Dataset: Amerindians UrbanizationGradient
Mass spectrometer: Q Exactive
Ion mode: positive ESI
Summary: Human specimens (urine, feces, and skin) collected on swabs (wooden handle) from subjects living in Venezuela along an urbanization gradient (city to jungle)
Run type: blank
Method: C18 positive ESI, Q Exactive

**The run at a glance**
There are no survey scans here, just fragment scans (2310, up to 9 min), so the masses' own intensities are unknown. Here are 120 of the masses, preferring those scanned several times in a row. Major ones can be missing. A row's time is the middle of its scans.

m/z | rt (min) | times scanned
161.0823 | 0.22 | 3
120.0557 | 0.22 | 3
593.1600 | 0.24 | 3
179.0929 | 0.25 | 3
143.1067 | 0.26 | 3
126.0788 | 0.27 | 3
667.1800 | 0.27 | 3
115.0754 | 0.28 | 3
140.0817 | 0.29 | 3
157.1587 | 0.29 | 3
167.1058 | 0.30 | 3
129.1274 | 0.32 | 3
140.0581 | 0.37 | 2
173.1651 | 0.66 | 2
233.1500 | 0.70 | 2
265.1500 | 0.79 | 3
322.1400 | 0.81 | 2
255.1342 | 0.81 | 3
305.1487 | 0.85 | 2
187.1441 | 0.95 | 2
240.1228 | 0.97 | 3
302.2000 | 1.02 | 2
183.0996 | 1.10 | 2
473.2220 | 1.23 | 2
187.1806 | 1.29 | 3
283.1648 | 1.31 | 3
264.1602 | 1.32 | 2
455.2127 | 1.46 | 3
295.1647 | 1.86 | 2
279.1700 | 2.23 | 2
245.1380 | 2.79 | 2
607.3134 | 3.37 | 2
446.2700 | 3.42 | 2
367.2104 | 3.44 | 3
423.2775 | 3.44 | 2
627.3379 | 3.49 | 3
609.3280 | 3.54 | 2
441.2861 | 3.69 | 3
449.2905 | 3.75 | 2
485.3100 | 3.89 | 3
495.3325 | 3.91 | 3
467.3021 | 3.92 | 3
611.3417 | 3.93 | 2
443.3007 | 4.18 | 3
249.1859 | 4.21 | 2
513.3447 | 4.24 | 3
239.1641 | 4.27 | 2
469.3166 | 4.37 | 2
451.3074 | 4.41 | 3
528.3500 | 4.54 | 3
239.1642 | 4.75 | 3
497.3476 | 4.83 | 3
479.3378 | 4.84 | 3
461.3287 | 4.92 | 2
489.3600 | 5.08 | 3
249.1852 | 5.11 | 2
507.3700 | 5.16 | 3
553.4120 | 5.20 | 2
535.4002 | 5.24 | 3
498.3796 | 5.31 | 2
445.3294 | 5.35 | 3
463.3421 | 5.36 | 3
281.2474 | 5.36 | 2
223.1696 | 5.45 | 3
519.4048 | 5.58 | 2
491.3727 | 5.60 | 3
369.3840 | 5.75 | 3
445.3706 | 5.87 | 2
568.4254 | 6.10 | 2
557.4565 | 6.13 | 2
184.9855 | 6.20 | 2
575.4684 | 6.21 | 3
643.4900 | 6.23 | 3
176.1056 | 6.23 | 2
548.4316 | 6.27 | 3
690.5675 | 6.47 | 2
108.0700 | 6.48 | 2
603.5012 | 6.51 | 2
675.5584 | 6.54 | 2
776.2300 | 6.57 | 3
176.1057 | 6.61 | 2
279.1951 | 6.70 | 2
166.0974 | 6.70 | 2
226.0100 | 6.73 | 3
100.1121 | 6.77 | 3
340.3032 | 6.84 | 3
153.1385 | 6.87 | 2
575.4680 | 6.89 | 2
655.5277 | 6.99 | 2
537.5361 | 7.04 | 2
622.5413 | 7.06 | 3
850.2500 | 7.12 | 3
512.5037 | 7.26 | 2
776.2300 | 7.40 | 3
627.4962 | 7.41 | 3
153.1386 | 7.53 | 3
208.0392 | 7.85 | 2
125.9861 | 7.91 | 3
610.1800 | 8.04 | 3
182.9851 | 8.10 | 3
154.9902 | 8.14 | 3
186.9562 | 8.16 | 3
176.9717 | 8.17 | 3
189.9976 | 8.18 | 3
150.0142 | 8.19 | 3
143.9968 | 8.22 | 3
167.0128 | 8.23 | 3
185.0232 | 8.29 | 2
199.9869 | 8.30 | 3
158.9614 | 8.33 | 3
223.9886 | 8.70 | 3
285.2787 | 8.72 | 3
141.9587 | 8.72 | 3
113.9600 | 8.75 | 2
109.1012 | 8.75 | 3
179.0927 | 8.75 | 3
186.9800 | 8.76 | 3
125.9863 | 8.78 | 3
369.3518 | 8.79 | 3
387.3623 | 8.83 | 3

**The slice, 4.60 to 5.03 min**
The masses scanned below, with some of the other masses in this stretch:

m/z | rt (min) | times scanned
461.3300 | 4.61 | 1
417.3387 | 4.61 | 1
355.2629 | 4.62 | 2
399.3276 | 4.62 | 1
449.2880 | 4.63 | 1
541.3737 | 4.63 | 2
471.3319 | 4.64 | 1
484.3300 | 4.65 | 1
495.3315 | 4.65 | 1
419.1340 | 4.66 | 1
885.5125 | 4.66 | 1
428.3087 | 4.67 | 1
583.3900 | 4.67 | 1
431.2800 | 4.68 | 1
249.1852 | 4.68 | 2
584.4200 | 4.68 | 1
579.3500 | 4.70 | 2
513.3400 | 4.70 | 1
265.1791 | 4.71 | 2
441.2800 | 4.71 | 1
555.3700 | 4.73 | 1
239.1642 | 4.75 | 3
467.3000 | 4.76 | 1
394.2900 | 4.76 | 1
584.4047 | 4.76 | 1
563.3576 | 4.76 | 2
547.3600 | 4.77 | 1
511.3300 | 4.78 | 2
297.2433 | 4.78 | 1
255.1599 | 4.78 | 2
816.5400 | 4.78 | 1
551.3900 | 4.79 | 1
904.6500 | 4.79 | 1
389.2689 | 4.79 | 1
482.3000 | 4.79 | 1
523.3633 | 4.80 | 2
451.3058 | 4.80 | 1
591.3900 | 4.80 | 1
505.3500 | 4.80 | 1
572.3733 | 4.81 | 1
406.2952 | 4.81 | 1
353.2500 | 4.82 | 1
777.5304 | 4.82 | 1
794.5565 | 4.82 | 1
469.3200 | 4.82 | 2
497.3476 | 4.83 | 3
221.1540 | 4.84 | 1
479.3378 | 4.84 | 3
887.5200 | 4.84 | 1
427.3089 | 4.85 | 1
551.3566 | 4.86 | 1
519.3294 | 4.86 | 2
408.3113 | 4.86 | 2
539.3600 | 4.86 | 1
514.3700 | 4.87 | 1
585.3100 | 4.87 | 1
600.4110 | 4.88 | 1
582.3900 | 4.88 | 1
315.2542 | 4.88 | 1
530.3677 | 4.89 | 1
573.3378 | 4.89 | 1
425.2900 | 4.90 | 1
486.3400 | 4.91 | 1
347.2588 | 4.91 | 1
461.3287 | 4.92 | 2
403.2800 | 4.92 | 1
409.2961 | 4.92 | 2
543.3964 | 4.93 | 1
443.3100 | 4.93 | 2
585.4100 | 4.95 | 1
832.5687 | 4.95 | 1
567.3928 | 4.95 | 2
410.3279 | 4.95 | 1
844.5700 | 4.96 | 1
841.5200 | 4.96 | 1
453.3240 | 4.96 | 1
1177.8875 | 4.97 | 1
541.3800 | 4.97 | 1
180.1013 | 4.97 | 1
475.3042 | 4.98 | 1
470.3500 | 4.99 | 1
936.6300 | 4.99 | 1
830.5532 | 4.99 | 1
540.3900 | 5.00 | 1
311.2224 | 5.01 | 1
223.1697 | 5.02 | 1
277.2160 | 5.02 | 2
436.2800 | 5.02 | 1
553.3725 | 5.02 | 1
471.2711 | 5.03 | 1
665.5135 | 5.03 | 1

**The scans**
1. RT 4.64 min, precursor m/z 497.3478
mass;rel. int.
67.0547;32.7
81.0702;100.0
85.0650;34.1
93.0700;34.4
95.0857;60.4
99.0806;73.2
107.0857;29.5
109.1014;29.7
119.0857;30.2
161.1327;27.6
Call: Formula C28H48O7 ([M+H]+), rings plus double bonds: 5. No structure assigned.
Fragment ions:
- 161.1327 = C12H17+
- 119.0857 = C9H11+
- 109.1014 = C8H13+
- 107.0857 = C8H11+
- 99.0806 = C6H11O+
- 95.0857 = C7H11+
- 93.0700 = C7H9+
- 85.0650 = C5H9O+
- 81.0702 = C6H9+
- 67.0547 = C5H7+

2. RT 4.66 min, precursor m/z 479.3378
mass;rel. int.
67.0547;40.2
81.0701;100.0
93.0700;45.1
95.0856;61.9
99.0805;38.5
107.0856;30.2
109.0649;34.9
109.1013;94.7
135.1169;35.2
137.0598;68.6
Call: Comes out with scan 1, and together they fit one molecule, C28H48O7, as [M+H]+ there and [M+H-H2O]+ here. That would make the ion C28H47O6+.
Fragment ions:
- 137.0598 = C8H9O2+
- 135.1169 = C10H15+
- 109.1013 = C8H13+
- 109.0649 = C7H9O+
- 107.0856 = C8H11+
- 99.0805 = C6H11O+
- 95.0856 = C7H11+
- 93.0700 = C7H9+
- 81.0701 = C6H9+
- 67.0547 = C5H7+

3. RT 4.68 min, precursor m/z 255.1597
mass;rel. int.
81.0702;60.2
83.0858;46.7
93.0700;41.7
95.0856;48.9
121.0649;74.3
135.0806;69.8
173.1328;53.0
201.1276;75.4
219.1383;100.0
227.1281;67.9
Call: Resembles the [M+H-H2O]+ spectrum of FA 18:2;O3 (m/z 311.2217); the precursor differs by -C4H8. That gives C14H23O4+. The link is tentative.
Fragment ions:
- 219.1383 = C14H19O2+
- 201.1276 = C14H17O+
- 173.1328 = C13H17+
- 135.0806 = C9H11O+
- 121.0649 = C8H9O+
- 95.0856 = C7H11+
- 93.0700 = C7H9+
- 83.0858 = C6H11+
- 81.0702 = C6H9+

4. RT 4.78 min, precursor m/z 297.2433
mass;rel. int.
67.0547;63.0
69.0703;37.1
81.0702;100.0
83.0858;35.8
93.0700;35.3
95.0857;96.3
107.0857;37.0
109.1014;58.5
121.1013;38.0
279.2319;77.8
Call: A weak lead: FA 18:1;O2, C18H34O4, [M+H-H2O]+. (p = 0.54).
Fragment ions:
- 279.2319 = C18H31O2+
- 109.1014 = C8H13+
- 107.0857 = C8H11+
- 95.0857 = C7H11+
- 93.0700 = C7H9+
- 83.0858 = C6H11+
- 81.0702 = C6H9+
- 69.0703 = C5H9+
- 67.0547 = C5H7+

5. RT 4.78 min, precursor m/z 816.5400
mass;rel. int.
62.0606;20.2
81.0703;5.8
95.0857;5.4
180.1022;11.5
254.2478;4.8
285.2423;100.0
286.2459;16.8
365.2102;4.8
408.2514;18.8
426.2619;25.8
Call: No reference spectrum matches. No formula scored well. By mass alone: 95.0857 C7H11+, 81.0703 C6H9+, 62.0606 C2H8NO+.

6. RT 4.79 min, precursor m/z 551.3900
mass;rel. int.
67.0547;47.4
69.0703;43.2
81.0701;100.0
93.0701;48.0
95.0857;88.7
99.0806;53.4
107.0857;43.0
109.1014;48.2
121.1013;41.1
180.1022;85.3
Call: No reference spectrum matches. Candidate ion formulas, none certain: C27H55N2O9+, score 0.12. By mass alone: 109.1014 C8H13+, 107.0857 C8H11+, 95.0857 C7H11+, 93.0701 C7H9+, 81.0701 C6H9+, 69.0703 C5H9+, 67.0547 C5H7+.

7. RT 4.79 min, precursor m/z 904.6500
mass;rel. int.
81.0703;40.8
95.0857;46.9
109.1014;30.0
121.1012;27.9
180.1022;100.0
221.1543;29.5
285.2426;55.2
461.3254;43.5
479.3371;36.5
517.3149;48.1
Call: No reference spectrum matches. No formula scored well. By mass alone: 109.1014 C8H13+, 95.0857 C7H11+, 81.0703 C6H9+.

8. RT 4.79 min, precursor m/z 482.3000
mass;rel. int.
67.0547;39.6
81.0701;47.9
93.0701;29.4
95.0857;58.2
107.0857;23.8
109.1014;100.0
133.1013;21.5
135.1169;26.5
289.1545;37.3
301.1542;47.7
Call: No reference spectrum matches. No formula scored well. By mass alone: 135.1169 C10H15+, 109.1014 C8H13+, 107.0857 C8H11+, 95.0857 C7H11+, 93.0701 C7H9+, 81.0701 C6H9+, 67.0547 C5H7+.

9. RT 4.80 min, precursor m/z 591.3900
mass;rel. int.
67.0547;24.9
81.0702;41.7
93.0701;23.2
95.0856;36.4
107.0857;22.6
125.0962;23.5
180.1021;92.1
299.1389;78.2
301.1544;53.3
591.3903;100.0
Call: Best ion formula, uncertain: C35H51N4O4+. A better scan would help confirm this. (p = 0.70).
Fragment ions:
- 591.3903 = precursor
- 301.1544 = C17H21N2O3+
- 299.1389 = C17H19N2O3+
- 180.1021 = C10H14NO2+
- 125.0962 = C8H13O+
- 107.0857 = C8H11+
- 95.0856 = C7H11+
- 93.0701 = C7H9+
- 81.0702 = C6H9+
- 67.0547 = C5H7+
Candidates for C35H50N4O4 [M+H]+, with the chance of each:
- C=CCCc1cc(C)nc(OC)c1CNC(=O)c1cccc(N(CC)C2CCC(NC(=O)OC(C)(C)C)CC2)c1CC=C 0.19
- C=CCCc1cc(C)nc(OC)c1CNC(=O)c1cccc(N(CC)C2CCC(N(C(=O)O)C(C)(C)C)CC2)c1CC=C 0.15
- none of these 0.66

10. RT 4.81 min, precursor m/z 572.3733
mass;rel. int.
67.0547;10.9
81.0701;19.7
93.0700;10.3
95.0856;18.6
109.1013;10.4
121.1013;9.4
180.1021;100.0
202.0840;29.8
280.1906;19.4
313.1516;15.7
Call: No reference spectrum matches. Candidate ion formulas, none certain: C30H55NO7P+, score 0.19. By mass alone: 109.1013 C8H13+, 95.0856 C7H11+, 93.0700 C7H9+, 81.0701 C6H9+, 67.0547 C5H7+.

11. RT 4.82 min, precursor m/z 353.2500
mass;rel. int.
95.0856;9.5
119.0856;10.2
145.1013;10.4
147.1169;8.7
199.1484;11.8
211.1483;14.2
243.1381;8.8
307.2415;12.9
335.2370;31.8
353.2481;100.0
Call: Likely formula C24H36O4 ([M+H-2H2O]+, ion C24H33O2+). (p = 0.81). Likely class: Steroids and steroid derivatives.
Fragment ions:
- 353.2481 = precursor
- 335.2370 = C24H31O+
- 307.2415 = C23H31+
- 243.1381 = C16H19O2+
- 211.1483 = C16H19+
- 199.1484 = C15H19+
- 147.1169 = C11H15+
- 145.1013 = C11H13+
- 119.0856 = C9H11+
- 95.0856 = C7H11+
Candidates, with the chance of each:
- 3,12-Diketocholanic acid, CC(CCC(=O)O)C1CCC2C3CCC4CC(=O)CCC4(C)C3CC(=O)C12C as [M+H-2H2O]+ 0.46
- 3-Oxo-5beta-chola-8(14),11-dien-24-oic Acid, CC(CCC(=O)O)C1CCC2=C3CCC4CC(=O)CCC4(C)C3C=CC21C as [M+H-H2O]+ 0.06
- 7,12-Dioxo-5beta-cholan-24-oic acid, CC(CCC(=O)O)C1CCC2C3C(=O)CC4CCCCC4(C)C3CC(=O)C12C as [M+H-2H2O]+ 0.03
- none of these 0.45

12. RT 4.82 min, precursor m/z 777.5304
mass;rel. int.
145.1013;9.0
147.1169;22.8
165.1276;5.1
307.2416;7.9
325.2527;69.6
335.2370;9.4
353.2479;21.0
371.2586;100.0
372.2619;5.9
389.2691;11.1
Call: Appears at about the same time as scan 11, and the two masses fit one molecule, C24H36O4, as [M+H-2H2O]+ there and [2M+H]+ here. That would make the ion C48H73O8+.
Fragment ions:
- 389.2691 = C24H37O4+
- 371.2586 = C24H35O3+
- 353.2479 = C24H33O2+
- 335.2370 = C24H31O+
- 325.2527 = C23H33O+
- 307.2416 = C23H31+
- 165.1276 = C11H17O+
- 147.1169 = C11H15+
- 145.1013 = C11H13+

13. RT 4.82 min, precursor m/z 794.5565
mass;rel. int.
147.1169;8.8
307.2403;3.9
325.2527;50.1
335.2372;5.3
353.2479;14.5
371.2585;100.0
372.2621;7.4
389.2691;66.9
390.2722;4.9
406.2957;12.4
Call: Likely formula C24H36O4 ([2M+NH4]+, ion C48H76NO8+). (p = 0.82). Likely class: Steroids and steroid derivatives. This ion alone may not settle the call.
Fragment ions:
- 406.2957 = C24H40NO4+
- 389.2691 = C24H37O4+
- 371.2585 = C24H35O3+
- 353.2479 = C24H33O2+
- 335.2372 = C24H31O+
- 325.2527 = C23H33O+
- 147.1169 = C11H15+

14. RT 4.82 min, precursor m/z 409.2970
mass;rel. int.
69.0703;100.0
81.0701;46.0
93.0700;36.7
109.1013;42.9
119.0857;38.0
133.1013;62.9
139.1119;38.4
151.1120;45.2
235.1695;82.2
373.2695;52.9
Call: Ion formula C24H41O5+; adduct and structure open. This ion alone may not settle the call. (p = 0.95).
Fragment ions:
- 235.1695 = C15H23O2+
- 151.1120 = C10H15O+
- 139.1119 = C9H15O+
- 119.0857 = C9H11+
- 109.1013 = C8H13+
- 93.0700 = C7H9+
- 81.0701 = C6H9+
- 69.0703 = C5H9+

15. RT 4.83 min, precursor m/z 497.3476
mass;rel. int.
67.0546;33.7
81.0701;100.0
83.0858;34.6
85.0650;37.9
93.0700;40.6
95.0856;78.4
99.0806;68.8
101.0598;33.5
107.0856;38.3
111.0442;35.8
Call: Best ion formula, uncertain: C28H49O7+. This ion alone may not settle the call. (p = 0.80).
Fragment ions:
- 111.0442 = C6H7O2+
- 107.0856 = C8H11+
- 101.0598 = C5H9O2+
- 99.0806 = C6H11O+
- 95.0856 = C7H11+
- 93.0700 = C7H9+
- 85.0650 = C5H9O+
- 83.0858 = C6H11+
- 81.0701 = C6H9+
- 67.0546 = C5H7+

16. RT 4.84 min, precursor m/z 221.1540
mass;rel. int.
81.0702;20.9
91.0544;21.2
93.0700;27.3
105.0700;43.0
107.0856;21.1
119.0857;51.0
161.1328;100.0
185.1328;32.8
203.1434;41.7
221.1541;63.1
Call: Ion formula C14H21O2+; adduct and structure open. (p = 1.00).
Fragment ions:
- 221.1541 = precursor
- 203.1434 = C14H19O+
- 185.1328 = C14H17+
- 161.1328 = C12H17+
- 119.0857 = C9H11+
- 107.0856 = C8H11+
- 105.0700 = C8H9+
- 93.0700 = C7H9+
- 91.0544 = C7H7+
- 81.0702 = C6H9+

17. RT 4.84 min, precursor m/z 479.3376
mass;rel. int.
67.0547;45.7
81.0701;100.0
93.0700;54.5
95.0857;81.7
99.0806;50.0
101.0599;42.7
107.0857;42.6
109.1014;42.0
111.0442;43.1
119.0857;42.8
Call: This mass peaks at the same time as that of scan 1, and together they fit one molecule, C28H48O7, as [M+H]+ there and [M+H-H2O]+ here. The ion is then C28H47O6+.
Fragment ions:
- 119.0857 = C9H11+
- 111.0442 = C6H7O2+
- 109.1014 = C8H13+
- 107.0857 = C8H11+
- 101.0599 = C5H9O2+
- 99.0806 = C6H11O+
- 95.0857 = C7H11+
- 93.0700 = C7H9+
- 81.0701 = C6H9+
- 67.0547 = C5H7+

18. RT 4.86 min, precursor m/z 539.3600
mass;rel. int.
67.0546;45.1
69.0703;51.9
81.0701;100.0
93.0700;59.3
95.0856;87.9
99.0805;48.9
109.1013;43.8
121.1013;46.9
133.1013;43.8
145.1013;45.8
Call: Best ion formula, uncertain: C30H51O8+. This ion alone may not settle the call. (p = 0.72).
Fragment ions:
- 145.1013 = C11H13+
- 109.1013 = C8H13+
- 99.0805 = C6H11O+
- 95.0856 = C7H11+
- 93.0700 = C7H9+
- 81.0701 = C6H9+
- 69.0703 = C5H9+
- 67.0546 = C5H7+

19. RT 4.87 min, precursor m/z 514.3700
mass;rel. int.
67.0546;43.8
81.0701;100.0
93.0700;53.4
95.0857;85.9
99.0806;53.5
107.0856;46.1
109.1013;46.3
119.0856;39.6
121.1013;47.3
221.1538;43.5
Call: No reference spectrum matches. Candidate ion formulas, none certain: C35H48NO2+, score 0.19. By mass alone: 119.0856 C9H11+, 109.1013 C8H13+, 107.0856 C8H11+, 95.0857 C7H11+, 93.0700 C7H9+, 81.0701 C6H9+, 67.0546 C5H7+.

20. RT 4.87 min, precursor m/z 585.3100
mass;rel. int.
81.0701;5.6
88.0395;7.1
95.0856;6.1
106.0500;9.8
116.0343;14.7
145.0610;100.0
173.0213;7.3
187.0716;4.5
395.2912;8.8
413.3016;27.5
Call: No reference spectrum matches. No formula scored well. By mass alone: 116.0343 C4H6NO3+, 106.0500 C3H8NO3+, 95.0856 C7H11+, 88.0395 C3H6NO2+, 81.0701 C6H9+.

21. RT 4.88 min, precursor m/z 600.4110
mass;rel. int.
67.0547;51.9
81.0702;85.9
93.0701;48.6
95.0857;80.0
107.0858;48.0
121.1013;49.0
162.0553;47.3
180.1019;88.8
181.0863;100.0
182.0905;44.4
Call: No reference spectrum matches. Candidate ion formulas, none certain: C32H58NO9+, score 0.45. By mass alone: 107.0858 C8H11+, 95.0857 C7H11+, 93.0701 C7H9+, 81.0702 C6H9+, 67.0547 C5H7+.

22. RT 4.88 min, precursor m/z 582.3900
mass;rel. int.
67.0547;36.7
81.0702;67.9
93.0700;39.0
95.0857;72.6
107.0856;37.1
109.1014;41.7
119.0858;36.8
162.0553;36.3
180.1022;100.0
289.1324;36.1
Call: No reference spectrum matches. Candidate ion formulas, none certain: C32H57NO6P+, score 0.30. By mass alone: 119.0858 C9H11+, 109.1014 C8H13+, 107.0856 C8H11+, 95.0857 C7H11+, 93.0700 C7H9+, 81.0702 C6H9+, 67.0547 C5H7+.

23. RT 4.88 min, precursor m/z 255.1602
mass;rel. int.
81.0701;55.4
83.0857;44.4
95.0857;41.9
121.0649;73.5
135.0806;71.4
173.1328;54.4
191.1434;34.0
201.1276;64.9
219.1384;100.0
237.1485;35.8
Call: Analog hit: FA 18:2;O3 | [M+H-H2O]+ | delta -56.0626 | -C4H8. Ion formula C14H23O4+. The scaffold is a hypothesis.
Fragment ions:
- 237.1485 = C14H21O3+
- 219.1384 = C14H19O2+
- 201.1276 = C14H17O+
- 173.1328 = C13H17+
- 135.0806 = C9H11O+
- 121.0649 = C8H9O+
- 95.0857 = C7H11+
- 83.0857 = C6H11+
- 81.0701 = C6H9+

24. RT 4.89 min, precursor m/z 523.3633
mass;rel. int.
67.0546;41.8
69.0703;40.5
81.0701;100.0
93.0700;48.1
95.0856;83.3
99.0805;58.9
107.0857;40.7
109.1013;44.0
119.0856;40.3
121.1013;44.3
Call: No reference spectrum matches. Candidate ion formulas, none certain: C30H51O7+, score 0.90. Top candidate: [M+H]+ of C30H50O7. If C30H51O7+: assigned ions: 119.0856 C9H11+, 109.1013 C8H13+, 107.0857 C8H11+, 99.0805 C6H11O+, 95.0856 C7H11+, 93.0700 C7H9+, 81.0701 C6H9+, 69.0703 C5H9+, 67.0546 C5H7+.

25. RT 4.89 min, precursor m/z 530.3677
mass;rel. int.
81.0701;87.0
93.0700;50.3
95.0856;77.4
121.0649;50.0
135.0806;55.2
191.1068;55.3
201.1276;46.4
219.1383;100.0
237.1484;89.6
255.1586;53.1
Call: Best ion formula, uncertain: C28H52NO8+. This ion alone may not settle the call. (p = 0.79).
Fragment ions:
- 255.1586 = C14H23O4+
- 237.1484 = C14H21O3+
- 219.1383 = C14H19O2+
- 201.1276 = C14H17O+
- 191.1068 = C12H15O2+
- 135.0806 = C9H11O+
- 121.0649 = C8H9O+
- 95.0856 = C7H11+
- 93.0700 = C7H9+
- 81.0701 = C6H9+

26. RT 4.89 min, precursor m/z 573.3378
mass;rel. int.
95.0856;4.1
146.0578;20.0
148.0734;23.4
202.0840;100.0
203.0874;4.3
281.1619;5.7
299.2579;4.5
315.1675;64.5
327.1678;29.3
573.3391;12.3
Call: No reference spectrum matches. Candidate ion formulas, none certain: C28H49N2O10+, score 0.11.

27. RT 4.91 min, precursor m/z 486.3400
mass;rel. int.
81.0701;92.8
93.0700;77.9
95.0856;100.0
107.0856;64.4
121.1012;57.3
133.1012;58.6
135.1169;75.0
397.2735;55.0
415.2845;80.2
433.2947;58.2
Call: Best ion formula, uncertain: C26H48NO7+. (p = 0.77).
Fragment ions:
- 433.2947 = C26H41O5+
- 415.2845 = C26H39O4+
- 397.2735 = C26H37O3+
- 135.1169 = C10H15+
- 107.0856 = C8H11+
- 95.0856 = C7H11+
- 93.0700 = C7H9+
- 81.0701 = C6H9+

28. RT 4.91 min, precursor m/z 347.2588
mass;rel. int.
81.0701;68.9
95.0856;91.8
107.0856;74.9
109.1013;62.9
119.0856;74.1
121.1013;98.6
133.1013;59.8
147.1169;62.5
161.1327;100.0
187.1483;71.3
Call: Ion formula C22H35O3+; adduct and structure open. (p = 0.99).
Fragment ions:
- 187.1483 = C14H19+
- 161.1327 = C12H17+
- 147.1169 = C11H15+
- 119.0856 = C9H11+
- 109.1013 = C8H13+
- 107.0856 = C8H11+
- 95.0856 = C7H11+
- 81.0701 = C6H9+

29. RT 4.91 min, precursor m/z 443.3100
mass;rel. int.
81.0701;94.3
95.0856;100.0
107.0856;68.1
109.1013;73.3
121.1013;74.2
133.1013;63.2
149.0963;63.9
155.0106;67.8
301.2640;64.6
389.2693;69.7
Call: Best ion formula, uncertain: C26H44NaO4+. This ion alone may not settle the call. (p = 0.65).
Fragment ions:
- 149.0963 = C10H13O+
- 109.1013 = C8H13+
- 107.0856 = C8H11+
- 95.0856 = C7H11+
- 81.0701 = C6H9+

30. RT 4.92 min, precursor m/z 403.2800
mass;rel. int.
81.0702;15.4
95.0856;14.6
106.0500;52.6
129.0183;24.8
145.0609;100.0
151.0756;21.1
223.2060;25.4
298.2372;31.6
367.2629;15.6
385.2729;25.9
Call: Likely formula C20H38N2O6 ([M+H]+, ion C20H39N2O6+). (p = 0.98). Likely class: Carboxylic acids and derivatives.
Fragment ions:
- 298.2372 = C17H32NO3+
- 223.2060 = C15H27O+
- 151.0756 = C9H11O2+
- 145.0609 = C5H9N2O3+
- 129.0183 = C5H5O4+
- 106.0500 = C3H8NO3+
- 95.0856 = C7H11+
- 81.0702 = C6H9+
Candidates for C20H38N2O6 [M+H]+, with the chance of each:
- CCCCCCCCCCCCC(O)CC(=O)NCC(=O)NC(CO)C(=O)O (in silico) 0.06
- CC(C)CCCCCCCCCC(O)CC(=O)NCC(=O)NC(CO)C(=O)O (in silico) 0.05
- none of these 0.89

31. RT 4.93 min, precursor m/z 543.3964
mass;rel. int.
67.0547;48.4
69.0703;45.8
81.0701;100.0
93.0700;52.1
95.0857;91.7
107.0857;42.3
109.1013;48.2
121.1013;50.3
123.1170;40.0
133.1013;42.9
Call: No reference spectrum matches. No formula scored well. By mass alone: 123.1170 C9H15+, 109.1013 C8H13+, 107.0857 C8H11+, 95.0857 C7H11+, 93.0700 C7H9+, 81.0701 C6H9+, 69.0703 C5H9+, 67.0547 C5H7+.

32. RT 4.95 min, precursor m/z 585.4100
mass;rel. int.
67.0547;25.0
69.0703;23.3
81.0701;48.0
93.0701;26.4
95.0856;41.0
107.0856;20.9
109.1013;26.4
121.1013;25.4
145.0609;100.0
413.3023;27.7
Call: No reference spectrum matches. Candidate ion formulas, none certain: C31H57N2O8+, score 0.13. By mass alone: 145.0609 C5H9N2O3+, 109.1013 C8H13+, 107.0856 C8H11+, 95.0856 C7H11+, 93.0701 C7H9+, 81.0701 C6H9+, 69.0703 C5H9+, 67.0547 C5H7+.

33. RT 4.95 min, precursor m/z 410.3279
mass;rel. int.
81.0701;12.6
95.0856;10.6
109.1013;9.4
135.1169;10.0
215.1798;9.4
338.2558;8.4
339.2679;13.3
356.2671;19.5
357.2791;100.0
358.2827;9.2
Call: [M+NH4]+ of C24H40O4; probably Deoxycholic acid, CC(CCC(=O)O)C1CCC2C3CCC4CC(O)CCC4(C)C3CC(O)C12C or a near isomer. (p = 0.83). Likely class: Steroids and steroid derivatives.
Fragment ions:
- 357.2791 = C24H37O2+
- 339.2679 = C24H35O+
- 215.1798 = C16H23+
- 135.1169 = C10H15+
- 109.1013 = C8H13+
- 95.0856 = C7H11+
- 81.0701 = C6H9+
Candidates for C24H40O4 [M+NH4]+, with the chance of each:
- Deoxycholic acid, CC(CCC(=O)O)C1CCC2C3CCC4CC(O)CCC4(C)C3CC(O)C12C 0.40
- Hyodeoxycholic acid, CC(CCC(=O)O)C1CCC2C3CC(O)C4CC(O)CCC4(C)C3CCC12C 0.08
- ChenoDeoxyCholic acid, CC(CCC(=O)O)C1CCC2C3C(O)CC4CC(O)CCC4(C)C3CCC12C 0.08
- CC(CCC(=O)O)C1CCC2C3CCC4CC(O)CCC4(C)C3C(O)CC12C 0.04
- 11beta,12beta-Dihydroxy-5beta-cholan-24-oic Acid, CC(CCC(=O)O)C1CCC2C3CCC4CCCCC4(C)C3C(O)C(O)C12C 0.04
- none of these 0.36

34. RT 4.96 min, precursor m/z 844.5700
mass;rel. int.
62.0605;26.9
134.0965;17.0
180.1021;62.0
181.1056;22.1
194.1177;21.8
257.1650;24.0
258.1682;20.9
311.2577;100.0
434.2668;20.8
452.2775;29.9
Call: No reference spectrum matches. No formula scored well. By mass alone: 134.0965 C9H12N+, 62.0605 C2H8NO+.

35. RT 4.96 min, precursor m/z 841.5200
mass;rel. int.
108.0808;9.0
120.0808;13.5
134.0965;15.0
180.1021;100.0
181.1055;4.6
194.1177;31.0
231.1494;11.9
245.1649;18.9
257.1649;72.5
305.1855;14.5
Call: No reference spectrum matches. No formula scored well. By mass alone: 134.0965 C9H12N+, 120.0808 C8H10N+, 108.0808 C7H10N+.

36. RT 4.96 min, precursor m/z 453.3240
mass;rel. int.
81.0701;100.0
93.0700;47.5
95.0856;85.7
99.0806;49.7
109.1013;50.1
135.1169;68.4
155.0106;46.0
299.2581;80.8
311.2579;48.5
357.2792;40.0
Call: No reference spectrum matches. No formula scored well. By mass alone: 135.1169 C10H15+, 109.1013 C8H13+, 95.0856 C7H11+, 93.0700 C7H9+, 81.0701 C6H9+.

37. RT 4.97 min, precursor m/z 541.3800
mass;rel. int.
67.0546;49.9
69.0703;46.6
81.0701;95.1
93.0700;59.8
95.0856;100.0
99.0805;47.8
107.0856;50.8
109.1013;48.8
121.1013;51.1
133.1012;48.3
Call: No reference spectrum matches. No formula scored well. By mass alone: 109.1013 C8H13+, 107.0856 C8H11+, 95.0856 C7H11+, 93.0700 C7H9+, 81.0701 C6H9+, 69.0703 C5H9+, 67.0546 C5H7+.

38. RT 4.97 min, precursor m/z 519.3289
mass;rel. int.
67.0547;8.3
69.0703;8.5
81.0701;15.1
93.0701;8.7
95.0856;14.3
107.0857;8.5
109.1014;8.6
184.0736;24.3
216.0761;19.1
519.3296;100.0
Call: This mass peaks at the same time as that of scan 1, and the two masses fit one molecule, C28H48O7, as [M+H]+ there and [M+Na]+ here. From this scan alone: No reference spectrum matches. Candidate ion formulas, none certain: C28H48NaO7+, score 0.52. Top candidate: [M+Na]+ of C28H48O7. If C28H48NaO7+: fragments: 109.1014 C8H13+, 107.0857 C8H11+, 95.0856 C7H11+, 93.0701 C7H9+, 81.0701 C6H9+, 69.0703 C5H9+, 67.0547 C5H7+.

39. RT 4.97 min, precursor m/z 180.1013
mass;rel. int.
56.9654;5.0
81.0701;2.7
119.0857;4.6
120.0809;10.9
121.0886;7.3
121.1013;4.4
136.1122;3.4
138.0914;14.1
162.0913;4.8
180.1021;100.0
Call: Ion formula C10H14NO2+; adduct and structure open. (p = 0.99).
Fragment ions:
- 180.1021 = precursor
- 162.0913 = C10H12NO+
- 138.0914 = C8H12NO+
- 136.1122 = C9H14N+
- 120.0809 = C8H10N+
- 119.0857 = C9H11+
- 81.0701 = C6H9+

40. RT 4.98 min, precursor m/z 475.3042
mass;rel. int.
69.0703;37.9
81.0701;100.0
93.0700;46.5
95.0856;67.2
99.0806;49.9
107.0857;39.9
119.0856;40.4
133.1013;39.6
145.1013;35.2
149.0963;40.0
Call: Likely formula C28H42O6 ([M+H]+, ion C28H43O6+). A better scan would help confirm this. (p = 0.73).
Fragment ions:
- 149.0963 = C10H13O+
- 145.1013 = C11H13+
- 119.0856 = C9H11+
- 107.0857 = C8H11+
- 99.0806 = C6H11O+
- 95.0856 = C7H11+
- 93.0700 = C7H9+
- 81.0701 = C6H9+
- 69.0703 = C5H9+
Candidates, with the chance of each:
- Ambruticin, CCC1OC(C(C)=CC(C)C=CC2C(C)C2C=CC2OC(CC(=O)O)CC(O)C2O)CC=C1C as [M+H]+ 0.46
- CCC(O)C(C)C1OC1CC(C)C=CC=C(C)C1OC(=O)CC(O)C=CC(C)(O)C(O)C=CC1C as [M+H-H2O]+ 0.04
- none of these 0.50

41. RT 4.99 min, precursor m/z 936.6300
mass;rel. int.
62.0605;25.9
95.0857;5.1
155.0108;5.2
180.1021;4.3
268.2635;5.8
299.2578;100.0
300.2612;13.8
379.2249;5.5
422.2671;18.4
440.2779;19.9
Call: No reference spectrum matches. No formula scored well. By mass alone: 95.0857 C7H11+, 62.0605 C2H8NO+.

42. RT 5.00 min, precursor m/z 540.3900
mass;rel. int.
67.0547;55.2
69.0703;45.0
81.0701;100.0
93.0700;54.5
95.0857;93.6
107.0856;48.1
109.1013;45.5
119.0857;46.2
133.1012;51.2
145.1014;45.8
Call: Likely formula C30H50O7 ([M+NH4]+, ion C30H54NO7+). (p = 0.92).
Fragment ions:
- 145.1014 = C11H13+
- 119.0857 = C9H11+
- 109.1013 = C8H13+
- 107.0856 = C8H11+
- 95.0857 = C7H11+
- 93.0700 = C7H9+
- 81.0701 = C6H9+
- 69.0703 = C5H9+
- 67.0547 = C5H7+

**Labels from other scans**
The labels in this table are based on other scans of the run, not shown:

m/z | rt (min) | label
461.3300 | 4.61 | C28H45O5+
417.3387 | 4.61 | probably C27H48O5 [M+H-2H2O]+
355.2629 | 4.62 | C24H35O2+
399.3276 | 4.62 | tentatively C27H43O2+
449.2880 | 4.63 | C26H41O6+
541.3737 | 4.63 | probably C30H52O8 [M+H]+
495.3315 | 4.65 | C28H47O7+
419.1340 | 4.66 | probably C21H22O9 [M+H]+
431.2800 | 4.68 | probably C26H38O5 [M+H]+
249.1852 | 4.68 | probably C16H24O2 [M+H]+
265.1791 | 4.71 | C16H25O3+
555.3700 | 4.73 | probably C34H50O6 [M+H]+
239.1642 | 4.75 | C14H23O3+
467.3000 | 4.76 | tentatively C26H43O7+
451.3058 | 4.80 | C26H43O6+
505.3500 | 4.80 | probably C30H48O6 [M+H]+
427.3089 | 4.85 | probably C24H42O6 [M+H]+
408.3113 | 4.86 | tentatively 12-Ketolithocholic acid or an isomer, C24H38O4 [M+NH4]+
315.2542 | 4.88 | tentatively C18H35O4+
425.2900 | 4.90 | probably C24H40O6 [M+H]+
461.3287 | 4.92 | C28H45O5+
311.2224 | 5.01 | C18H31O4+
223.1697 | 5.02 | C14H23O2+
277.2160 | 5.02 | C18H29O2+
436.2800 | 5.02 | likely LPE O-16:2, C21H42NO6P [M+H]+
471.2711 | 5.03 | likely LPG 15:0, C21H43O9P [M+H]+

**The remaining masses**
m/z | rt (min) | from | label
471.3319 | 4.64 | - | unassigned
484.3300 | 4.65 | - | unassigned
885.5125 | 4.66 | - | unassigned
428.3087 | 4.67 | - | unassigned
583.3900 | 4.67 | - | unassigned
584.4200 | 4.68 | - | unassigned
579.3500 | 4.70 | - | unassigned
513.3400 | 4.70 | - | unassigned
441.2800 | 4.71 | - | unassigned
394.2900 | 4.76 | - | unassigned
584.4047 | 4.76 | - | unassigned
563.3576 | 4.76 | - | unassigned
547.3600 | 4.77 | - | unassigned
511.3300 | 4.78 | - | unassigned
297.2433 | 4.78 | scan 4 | tentatively FA 18:1;O2, C18H34O4 [M+H-H2O]+
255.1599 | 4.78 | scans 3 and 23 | C14H23O4+
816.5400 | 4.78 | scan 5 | unassigned
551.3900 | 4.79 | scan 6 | unassigned
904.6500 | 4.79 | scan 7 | unassigned
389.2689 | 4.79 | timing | probably [M+H]+ of the molecule that gives 794.5565 (C24H36O4)
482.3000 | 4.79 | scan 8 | unassigned
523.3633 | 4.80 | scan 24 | unassigned
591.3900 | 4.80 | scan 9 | tentatively C35H51N4O4+
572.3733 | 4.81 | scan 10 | unassigned
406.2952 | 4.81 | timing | probably [M+NH4]+ of the molecule that gives 794.5565 (C24H36O4)
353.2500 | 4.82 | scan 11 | probably C24H36O4 [M+H-2H2O]+
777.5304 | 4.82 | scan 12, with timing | probably [2M+H]+ of the molecule that gives 794.5565 (C24H36O4)
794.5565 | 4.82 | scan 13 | probably C24H36O4 [2M+NH4]+
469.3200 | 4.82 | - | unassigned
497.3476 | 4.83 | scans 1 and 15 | probably C28H48O7 [M+H]+
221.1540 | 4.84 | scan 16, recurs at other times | C14H21O2+ (perhaps background, or a peak's tail)
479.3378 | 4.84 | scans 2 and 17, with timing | probably [M+H-H2O]+ of the molecule that gives 497.3476 (C28H48O7)
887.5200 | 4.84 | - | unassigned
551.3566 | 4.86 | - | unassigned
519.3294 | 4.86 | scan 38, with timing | probably [M+Na]+ of the molecule that gives 497.3476 (C28H48O7)
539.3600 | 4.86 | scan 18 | tentatively C30H51O8+
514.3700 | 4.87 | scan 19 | unassigned
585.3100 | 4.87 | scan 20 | unassigned
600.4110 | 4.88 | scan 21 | unassigned
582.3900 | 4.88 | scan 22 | unassigned
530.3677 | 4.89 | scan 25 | tentatively C28H52NO8+
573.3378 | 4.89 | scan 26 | unassigned
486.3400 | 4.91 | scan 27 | tentatively C26H48NO7+
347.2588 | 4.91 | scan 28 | C22H35O3+
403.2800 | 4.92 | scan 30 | probably C20H38N2O6 [M+H]+
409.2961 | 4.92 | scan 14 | probably C24H41O5+
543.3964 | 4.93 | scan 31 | unassigned
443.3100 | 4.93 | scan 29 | tentatively C26H44NaO4+
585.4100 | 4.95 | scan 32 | unassigned
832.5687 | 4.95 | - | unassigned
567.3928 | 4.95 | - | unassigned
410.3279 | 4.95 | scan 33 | likely Deoxycholic acid or an isomer, C24H40O4 [M+NH4]+
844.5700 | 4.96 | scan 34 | unassigned
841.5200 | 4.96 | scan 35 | unassigned
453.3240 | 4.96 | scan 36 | unassigned
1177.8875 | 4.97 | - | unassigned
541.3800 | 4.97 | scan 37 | unassigned
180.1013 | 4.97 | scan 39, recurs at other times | C10H14NO2+ (perhaps background, or a peak's tail)
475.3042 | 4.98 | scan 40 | probably C28H42O6 [M+H]+
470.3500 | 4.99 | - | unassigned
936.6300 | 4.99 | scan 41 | unassigned
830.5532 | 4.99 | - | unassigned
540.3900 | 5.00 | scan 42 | probably C30H50O7 [M+NH4]+
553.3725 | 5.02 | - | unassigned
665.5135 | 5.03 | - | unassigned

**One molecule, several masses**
- At 4.82 min, 4 masses probably come from one molecule, C24H36O4: 794.5565 [2M+NH4]+, 389.2689 [M+H]+, 406.2952 [M+NH4]+ and 777.5304 [2M+H]+.
- At 4.83 min, 3 masses probably come from one molecule, C28H48O7: 497.3476 [M+H]+, 519.3294 [M+Na]+ and 479.3378 [M+H-H2O]+.